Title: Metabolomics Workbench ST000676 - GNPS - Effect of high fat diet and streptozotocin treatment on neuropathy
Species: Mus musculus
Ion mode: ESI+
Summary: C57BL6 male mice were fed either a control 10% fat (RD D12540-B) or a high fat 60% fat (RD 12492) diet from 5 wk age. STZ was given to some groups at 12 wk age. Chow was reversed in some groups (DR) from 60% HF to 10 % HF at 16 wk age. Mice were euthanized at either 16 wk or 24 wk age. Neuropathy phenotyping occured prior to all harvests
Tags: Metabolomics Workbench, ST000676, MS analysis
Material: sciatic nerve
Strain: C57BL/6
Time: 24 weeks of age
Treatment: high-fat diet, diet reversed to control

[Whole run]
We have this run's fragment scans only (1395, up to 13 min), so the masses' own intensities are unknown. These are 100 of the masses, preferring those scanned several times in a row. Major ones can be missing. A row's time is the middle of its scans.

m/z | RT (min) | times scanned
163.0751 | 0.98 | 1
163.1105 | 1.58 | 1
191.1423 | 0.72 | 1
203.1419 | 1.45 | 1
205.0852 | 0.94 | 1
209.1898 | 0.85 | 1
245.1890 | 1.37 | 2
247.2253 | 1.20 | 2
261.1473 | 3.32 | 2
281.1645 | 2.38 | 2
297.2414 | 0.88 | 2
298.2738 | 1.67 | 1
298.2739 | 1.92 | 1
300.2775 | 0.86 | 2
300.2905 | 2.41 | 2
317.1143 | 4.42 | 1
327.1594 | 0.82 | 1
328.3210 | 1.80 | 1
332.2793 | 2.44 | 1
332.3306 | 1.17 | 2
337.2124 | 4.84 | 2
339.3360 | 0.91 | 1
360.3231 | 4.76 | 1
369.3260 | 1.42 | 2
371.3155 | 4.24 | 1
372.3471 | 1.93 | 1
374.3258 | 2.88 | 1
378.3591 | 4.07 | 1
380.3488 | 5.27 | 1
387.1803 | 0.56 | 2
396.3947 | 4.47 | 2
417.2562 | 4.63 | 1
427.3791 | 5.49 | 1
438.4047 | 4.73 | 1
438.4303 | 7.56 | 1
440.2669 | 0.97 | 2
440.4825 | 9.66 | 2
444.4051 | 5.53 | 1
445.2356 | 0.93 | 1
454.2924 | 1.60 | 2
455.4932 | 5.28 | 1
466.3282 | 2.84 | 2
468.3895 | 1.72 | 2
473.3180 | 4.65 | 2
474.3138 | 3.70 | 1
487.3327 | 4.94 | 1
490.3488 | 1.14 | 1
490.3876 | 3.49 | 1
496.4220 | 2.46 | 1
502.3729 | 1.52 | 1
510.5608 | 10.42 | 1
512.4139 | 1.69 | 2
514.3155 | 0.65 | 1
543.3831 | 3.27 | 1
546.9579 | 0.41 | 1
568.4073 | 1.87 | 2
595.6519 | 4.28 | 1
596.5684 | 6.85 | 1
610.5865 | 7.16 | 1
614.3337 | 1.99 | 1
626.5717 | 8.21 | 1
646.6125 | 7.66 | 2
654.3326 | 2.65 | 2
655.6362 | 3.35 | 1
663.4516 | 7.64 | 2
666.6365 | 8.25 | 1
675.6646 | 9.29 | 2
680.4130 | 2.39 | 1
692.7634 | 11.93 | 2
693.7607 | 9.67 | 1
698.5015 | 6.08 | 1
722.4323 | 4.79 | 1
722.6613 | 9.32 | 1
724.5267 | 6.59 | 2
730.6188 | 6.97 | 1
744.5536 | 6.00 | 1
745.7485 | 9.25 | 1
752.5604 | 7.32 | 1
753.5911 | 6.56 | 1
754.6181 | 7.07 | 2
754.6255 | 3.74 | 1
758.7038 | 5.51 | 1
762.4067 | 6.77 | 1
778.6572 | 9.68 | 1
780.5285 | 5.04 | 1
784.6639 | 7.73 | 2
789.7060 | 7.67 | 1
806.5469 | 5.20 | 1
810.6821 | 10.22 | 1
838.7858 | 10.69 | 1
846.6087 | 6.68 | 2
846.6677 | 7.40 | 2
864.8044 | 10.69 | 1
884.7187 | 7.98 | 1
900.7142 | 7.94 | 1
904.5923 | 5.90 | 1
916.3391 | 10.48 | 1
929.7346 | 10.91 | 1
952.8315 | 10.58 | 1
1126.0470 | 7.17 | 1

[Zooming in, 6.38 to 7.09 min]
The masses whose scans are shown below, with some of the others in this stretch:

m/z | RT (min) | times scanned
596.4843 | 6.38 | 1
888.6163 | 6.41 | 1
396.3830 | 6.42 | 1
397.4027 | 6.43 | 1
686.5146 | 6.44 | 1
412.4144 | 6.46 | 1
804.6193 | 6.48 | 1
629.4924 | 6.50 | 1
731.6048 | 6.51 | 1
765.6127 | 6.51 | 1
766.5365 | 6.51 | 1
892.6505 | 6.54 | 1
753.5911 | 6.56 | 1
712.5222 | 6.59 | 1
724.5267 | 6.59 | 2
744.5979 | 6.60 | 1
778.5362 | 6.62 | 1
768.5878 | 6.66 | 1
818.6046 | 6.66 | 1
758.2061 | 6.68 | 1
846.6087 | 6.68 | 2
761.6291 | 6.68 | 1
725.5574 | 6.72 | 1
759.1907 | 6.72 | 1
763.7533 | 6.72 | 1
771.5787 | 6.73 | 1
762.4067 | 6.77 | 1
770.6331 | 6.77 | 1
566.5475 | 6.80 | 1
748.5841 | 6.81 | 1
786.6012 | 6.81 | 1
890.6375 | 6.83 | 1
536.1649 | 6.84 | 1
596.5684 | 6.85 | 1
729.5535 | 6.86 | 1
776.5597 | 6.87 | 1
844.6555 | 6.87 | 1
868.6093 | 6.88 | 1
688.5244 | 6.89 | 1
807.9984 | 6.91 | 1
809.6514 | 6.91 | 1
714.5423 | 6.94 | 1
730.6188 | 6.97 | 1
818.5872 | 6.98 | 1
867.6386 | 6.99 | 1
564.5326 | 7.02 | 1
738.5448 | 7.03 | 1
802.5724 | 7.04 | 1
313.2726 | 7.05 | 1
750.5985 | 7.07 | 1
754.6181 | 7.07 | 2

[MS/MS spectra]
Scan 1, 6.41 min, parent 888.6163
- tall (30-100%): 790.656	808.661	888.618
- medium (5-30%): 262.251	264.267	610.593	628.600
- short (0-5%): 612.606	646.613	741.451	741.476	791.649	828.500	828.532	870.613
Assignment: Tentatively the lipid SHexCer 42:3;O2 (C48H89NO11S, [M+H]+).
Peak formulas, by exact mass:
- 888.618: C48H90NO11S+ (precursor)
- 808.661: C48H90NO8+ (loss of SO3)
- 790.656: C48H88NO7+ (loss of H2O4S)
- 264.267: C18H34N+
- 262.251: C18H32N+

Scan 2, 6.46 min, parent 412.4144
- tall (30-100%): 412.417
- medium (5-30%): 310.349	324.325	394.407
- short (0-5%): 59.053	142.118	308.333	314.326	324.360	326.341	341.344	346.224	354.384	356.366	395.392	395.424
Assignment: Ion formula probably C26H54NO2+. A better scan would help confirm this.

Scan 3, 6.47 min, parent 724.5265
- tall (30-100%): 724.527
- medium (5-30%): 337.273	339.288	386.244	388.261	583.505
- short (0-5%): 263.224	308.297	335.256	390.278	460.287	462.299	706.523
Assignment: Tentatively the lipid PE O-36:5 (C41H74NO7P, [M+H]+).
Peak formulas, by exact mass:
- 724.527: C41H75NO7P+ (precursor)
- 583.505: C39H67O3+ (loss of C2H8NO4P)
- 462.299: C23H45NO6P+
- 388.261: C20H39NO4P+
- 386.244: C20H37NO4P+
- 339.288: C21H39O3+
- 337.273: C21H37O3+
- 335.256: C21H35O3+

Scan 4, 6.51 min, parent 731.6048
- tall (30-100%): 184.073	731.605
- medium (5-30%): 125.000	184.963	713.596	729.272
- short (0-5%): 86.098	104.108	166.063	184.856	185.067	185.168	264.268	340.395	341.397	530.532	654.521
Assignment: sphingomyelin; SM 36:1;O2; C41H83N2O6P; [M+H]+. Only the total of carbons and double bonds is known.
Peak formulas, by exact mass:
- 731.605: C41H84N2O6P+ (precursor)
- 713.596: C41H82N2O5P+ (loss of H2O)
- 184.073: C5H15NO4P+
- 125.000: C2H6O4P+

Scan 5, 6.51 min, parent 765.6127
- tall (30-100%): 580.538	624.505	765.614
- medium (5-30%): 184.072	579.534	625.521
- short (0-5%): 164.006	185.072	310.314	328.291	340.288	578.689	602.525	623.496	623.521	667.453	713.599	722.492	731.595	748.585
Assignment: Ion formula probably C41H86N2O8P+. A better scan would help confirm this.

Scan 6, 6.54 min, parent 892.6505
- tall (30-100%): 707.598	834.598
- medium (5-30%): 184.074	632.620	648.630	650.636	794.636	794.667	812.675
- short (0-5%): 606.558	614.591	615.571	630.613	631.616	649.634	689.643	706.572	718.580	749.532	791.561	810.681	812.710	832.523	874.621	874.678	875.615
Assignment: Ion formula probably C48H92NO11S+. The selected precursor is its M+2 isotope peak.

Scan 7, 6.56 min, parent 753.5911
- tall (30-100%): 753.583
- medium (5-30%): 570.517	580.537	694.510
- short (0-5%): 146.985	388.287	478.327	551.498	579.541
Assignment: Appears at about the same time as scan 4, and the two masses fit one molecule, C41H83N2O6P, as [M+H]+ there and [M+Na]+ here. That would make the ion C41H83N2NaO6P+.
Peak formulas, by exact mass:
- 753.583: C41H83N2NaO6P+ (precursor)
- 694.510: C38H74NNaO6P+ (loss of C3H9N)

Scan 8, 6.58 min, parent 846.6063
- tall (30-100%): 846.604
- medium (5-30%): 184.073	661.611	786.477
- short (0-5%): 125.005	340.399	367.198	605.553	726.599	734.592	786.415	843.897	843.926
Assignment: Ion formula probably C49H85NO8P+.
Peak formulas, by exact mass:
- 846.604: C49H85NO8P+ (precursor)
- 661.611: C43H81O4+ (loss of C6H4NO4P)
- 184.073: C5H15NO4P+

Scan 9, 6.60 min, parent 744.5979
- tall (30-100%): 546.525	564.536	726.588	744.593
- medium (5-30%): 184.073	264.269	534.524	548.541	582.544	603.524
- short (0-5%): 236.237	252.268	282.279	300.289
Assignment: Tentatively the lipid HexCer 36:1;O3 (C42H81NO9, [M+H]+).
Peak formulas, by exact mass:
- 744.593: C42H82NO9+ (precursor)
- 726.588: C42H80NO8+ (loss of H2O)
- 582.544: C36H72NO4+ (loss of C6H10O5)
- 564.536: C36H70NO3+ (loss of C6H12O6)
- 548.541: C36H70NO2+ (loss of C6H12O7)
- 546.525: C36H68NO2+ (loss of C6H14O7)
- 534.524: C35H68NO2+
- 264.269: C18H34N+
- 252.268: C17H34N+

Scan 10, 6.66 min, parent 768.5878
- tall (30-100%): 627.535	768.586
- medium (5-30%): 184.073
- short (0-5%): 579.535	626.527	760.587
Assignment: C44H83NO7P+; most likely C44H82NO7P as [M+H]+. No structure assigned.
Peak formulas, by exact mass:
- 768.586: C44H83NO7P+ (precursor)
- 627.535: C41H71O4+
- 579.535: C37H71O4+ (loss of C7H12NO3P)
- 184.073: C5H15NO4P+

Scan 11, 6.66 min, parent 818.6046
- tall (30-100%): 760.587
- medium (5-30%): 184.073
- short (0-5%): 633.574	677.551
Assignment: Ion formula probably C48H85NO7P+. A better scan would help confirm this. Some main peaks are unassigned, so the spectrum may be mixed.

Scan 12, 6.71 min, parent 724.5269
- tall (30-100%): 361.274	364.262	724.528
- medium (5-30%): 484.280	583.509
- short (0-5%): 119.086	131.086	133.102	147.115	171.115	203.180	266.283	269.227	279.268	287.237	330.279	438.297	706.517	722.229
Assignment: Tentatively the lipid PE O-36:5 (C41H74NO7P, [M+H]+).
Peak formulas, by exact mass:
- 724.528: C41H75NO7P+ (precursor)
- 706.517: C41H73NO6P+ (loss of H2O)
- 583.509: C39H67O3+ (loss of C2H8NO4P)
- 484.280: C25H43NO6P+
- 361.274: C23H37O3+
- 279.268: C19H35O+
- 266.283: C18H36N+
- 203.180: C15H23+

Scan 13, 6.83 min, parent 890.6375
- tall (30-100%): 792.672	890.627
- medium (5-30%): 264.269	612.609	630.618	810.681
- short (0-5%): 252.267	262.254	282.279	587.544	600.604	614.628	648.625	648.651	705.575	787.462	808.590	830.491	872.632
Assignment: Tentatively the lipid SHexCer 42:2;O2 (C48H91NO11S, [M+H]+).
Peak formulas, by exact mass:
- 890.627: C48H92NO11S+ (precursor)
- 872.632: C48H90NO10S+ (loss of H2O)
- 810.681: C48H92NO8+ (loss of SO3)
- 792.672: C48H90NO7+ (loss of H2O4S)
- 630.618: C42H80NO2+
- 264.269: C18H34N+

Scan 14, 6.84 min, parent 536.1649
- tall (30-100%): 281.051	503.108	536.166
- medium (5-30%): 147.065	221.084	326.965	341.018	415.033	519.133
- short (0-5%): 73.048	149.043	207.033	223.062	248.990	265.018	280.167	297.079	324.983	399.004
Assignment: Reads as siloxane background ion.

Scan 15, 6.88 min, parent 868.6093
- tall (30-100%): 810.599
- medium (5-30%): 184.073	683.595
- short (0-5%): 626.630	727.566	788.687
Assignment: Ion formula probably C48H87NO10P+. A better scan would help confirm this.
Peak formulas, by exact mass:
- 810.599: C46H85NO8P+ (loss of C2H2O2)
- 683.595: C45H79O4+ (loss of C3H8NO6P)
- 184.073: C5H15NO4P+

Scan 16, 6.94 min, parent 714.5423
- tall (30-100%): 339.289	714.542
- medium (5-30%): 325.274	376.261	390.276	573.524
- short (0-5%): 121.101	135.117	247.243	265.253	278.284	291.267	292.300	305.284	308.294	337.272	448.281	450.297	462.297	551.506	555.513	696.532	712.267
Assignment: Ion formula probably C40H77NO7P+.
Peak formulas, by exact mass:
- 714.542: C40H77NO7P+ (precursor)
- 696.532: C40H75NO6P+ (loss of H2O)
- 573.524: C38H69O3+ (loss of C2H8NO4P)
- 462.297: C23H45NO6P+
- 339.289: C21H39O3+
- 325.274: C20H37O3+

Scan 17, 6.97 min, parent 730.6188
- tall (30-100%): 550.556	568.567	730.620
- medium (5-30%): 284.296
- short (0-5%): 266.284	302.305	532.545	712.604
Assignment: Likely the lipid HexCer 36:0;O2 (C42H83NO8, [M+H]+).
Peak formulas, by exact mass:
- 730.620: C42H84NO8+ (precursor)
- 568.567: C36H74NO3+ (loss of C6H10O5)
- 550.556: C36H72NO2+ (loss of C6H12O6)
- 284.296: C18H38NO+

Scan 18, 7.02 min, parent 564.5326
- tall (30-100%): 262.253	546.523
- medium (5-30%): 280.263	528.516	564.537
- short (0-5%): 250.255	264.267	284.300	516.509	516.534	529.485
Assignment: Tentatively the lipid Cer 36:2;O2 (C36H69NO3, [M+H]+).
Peak formulas, by exact mass:
- 564.537: C36H70NO3+ (precursor)
- 546.523: C36H68NO2+ (loss of H2O)
- 528.516: C36H66NO+ (loss of 2 H2O)
- 280.263: C18H34NO+
- 262.253: C18H32N+

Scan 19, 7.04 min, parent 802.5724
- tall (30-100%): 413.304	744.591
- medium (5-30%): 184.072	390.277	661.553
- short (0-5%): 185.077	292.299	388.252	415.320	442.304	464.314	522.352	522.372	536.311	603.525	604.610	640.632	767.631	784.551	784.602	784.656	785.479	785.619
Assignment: The ion is C47H81NO7P+.

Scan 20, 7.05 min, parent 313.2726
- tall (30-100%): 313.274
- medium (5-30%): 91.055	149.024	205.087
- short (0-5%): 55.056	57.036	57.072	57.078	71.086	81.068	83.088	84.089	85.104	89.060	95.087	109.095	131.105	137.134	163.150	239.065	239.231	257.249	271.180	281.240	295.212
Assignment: Low-mass fragments fit 91.055 C7H7+, 89.060 C4H9O2+. Commonly read as 91.055 (benzyl or tropylium), though other structures fit. Formula: undetermined. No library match.

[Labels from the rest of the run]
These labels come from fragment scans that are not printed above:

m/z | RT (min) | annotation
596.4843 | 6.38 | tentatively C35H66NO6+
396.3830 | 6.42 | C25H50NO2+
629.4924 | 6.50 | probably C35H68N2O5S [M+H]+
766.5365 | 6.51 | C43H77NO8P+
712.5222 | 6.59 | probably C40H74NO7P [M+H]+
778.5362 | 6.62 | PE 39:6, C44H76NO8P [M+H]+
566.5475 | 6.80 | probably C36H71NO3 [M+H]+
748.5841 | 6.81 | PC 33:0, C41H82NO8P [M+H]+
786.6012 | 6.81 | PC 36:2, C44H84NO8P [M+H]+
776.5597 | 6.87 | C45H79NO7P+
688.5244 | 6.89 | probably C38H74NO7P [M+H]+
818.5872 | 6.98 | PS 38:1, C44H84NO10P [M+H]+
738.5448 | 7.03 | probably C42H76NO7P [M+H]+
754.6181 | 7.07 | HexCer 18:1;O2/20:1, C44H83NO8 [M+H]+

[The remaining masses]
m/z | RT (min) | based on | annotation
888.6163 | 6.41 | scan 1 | tentatively SHexCer 42:3;O2, C48H89NO11S [M+H]+
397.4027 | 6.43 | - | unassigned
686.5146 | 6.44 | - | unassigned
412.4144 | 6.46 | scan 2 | tentatively C26H54NO2+
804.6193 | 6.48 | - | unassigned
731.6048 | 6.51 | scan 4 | SM 36:1;O2, C41H83N2O6P [M+H]+
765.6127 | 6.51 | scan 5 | tentatively C41H86N2O8P+
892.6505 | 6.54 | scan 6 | perhaps an isotope peak of C48H92NO11S+
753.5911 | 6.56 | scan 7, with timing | probably [M+Na]+ of the molecule that gives 731.6048 (SM 36:1;O2)
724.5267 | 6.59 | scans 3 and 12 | tentatively PE O-36:5, C41H74NO7P [M+H]+
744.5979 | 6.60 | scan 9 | tentatively HexCer 36:1;O3, C42H81NO9 [M+H]+
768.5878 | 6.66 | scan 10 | probably C44H82NO7P [M+H]+
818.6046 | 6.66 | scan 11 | tentatively C48H85NO7P+ (the spectrum may be mixed)
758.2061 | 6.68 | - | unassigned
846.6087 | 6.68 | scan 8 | tentatively C49H85NO8P+
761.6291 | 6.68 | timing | probably [M+NH4]+ of the molecule that gives 744.5979 (tentatively HexCer 36:1;O3)
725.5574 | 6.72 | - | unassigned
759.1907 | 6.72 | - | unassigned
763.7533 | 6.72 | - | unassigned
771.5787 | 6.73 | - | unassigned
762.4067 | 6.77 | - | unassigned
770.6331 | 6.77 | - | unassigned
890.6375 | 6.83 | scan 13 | tentatively SHexCer 42:2;O2, C48H91NO11S [M+H]+
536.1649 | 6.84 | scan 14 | probably a siloxane background ion
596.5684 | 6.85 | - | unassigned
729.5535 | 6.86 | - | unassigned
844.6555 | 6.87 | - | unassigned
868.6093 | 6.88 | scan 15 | tentatively C48H87NO10P+
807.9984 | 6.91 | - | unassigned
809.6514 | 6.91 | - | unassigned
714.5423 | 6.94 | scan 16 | tentatively C40H77NO7P+
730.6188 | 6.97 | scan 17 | likely HexCer 36:0;O2, C42H83NO8 [M+H]+
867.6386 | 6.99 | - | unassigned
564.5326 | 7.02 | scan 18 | tentatively Cer 36:2;O2, C36H69NO3 [M+H]+
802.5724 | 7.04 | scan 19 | probably C47H81NO7P+
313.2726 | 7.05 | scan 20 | unassigned
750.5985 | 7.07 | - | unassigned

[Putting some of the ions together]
- At 6.51 min, 2 masses probably come from one molecule, SM 36:1;O2 (C41H83N2O6P): 731.6048 [M+H]+ and 753.5911 [M+Na]+.
- At 6.60 min, 2 masses probably come from one molecule, tentatively HexCer 36:1;O3 (C42H81NO9): 744.5979 [M+H]+ and 761.6291 [M+NH4]+.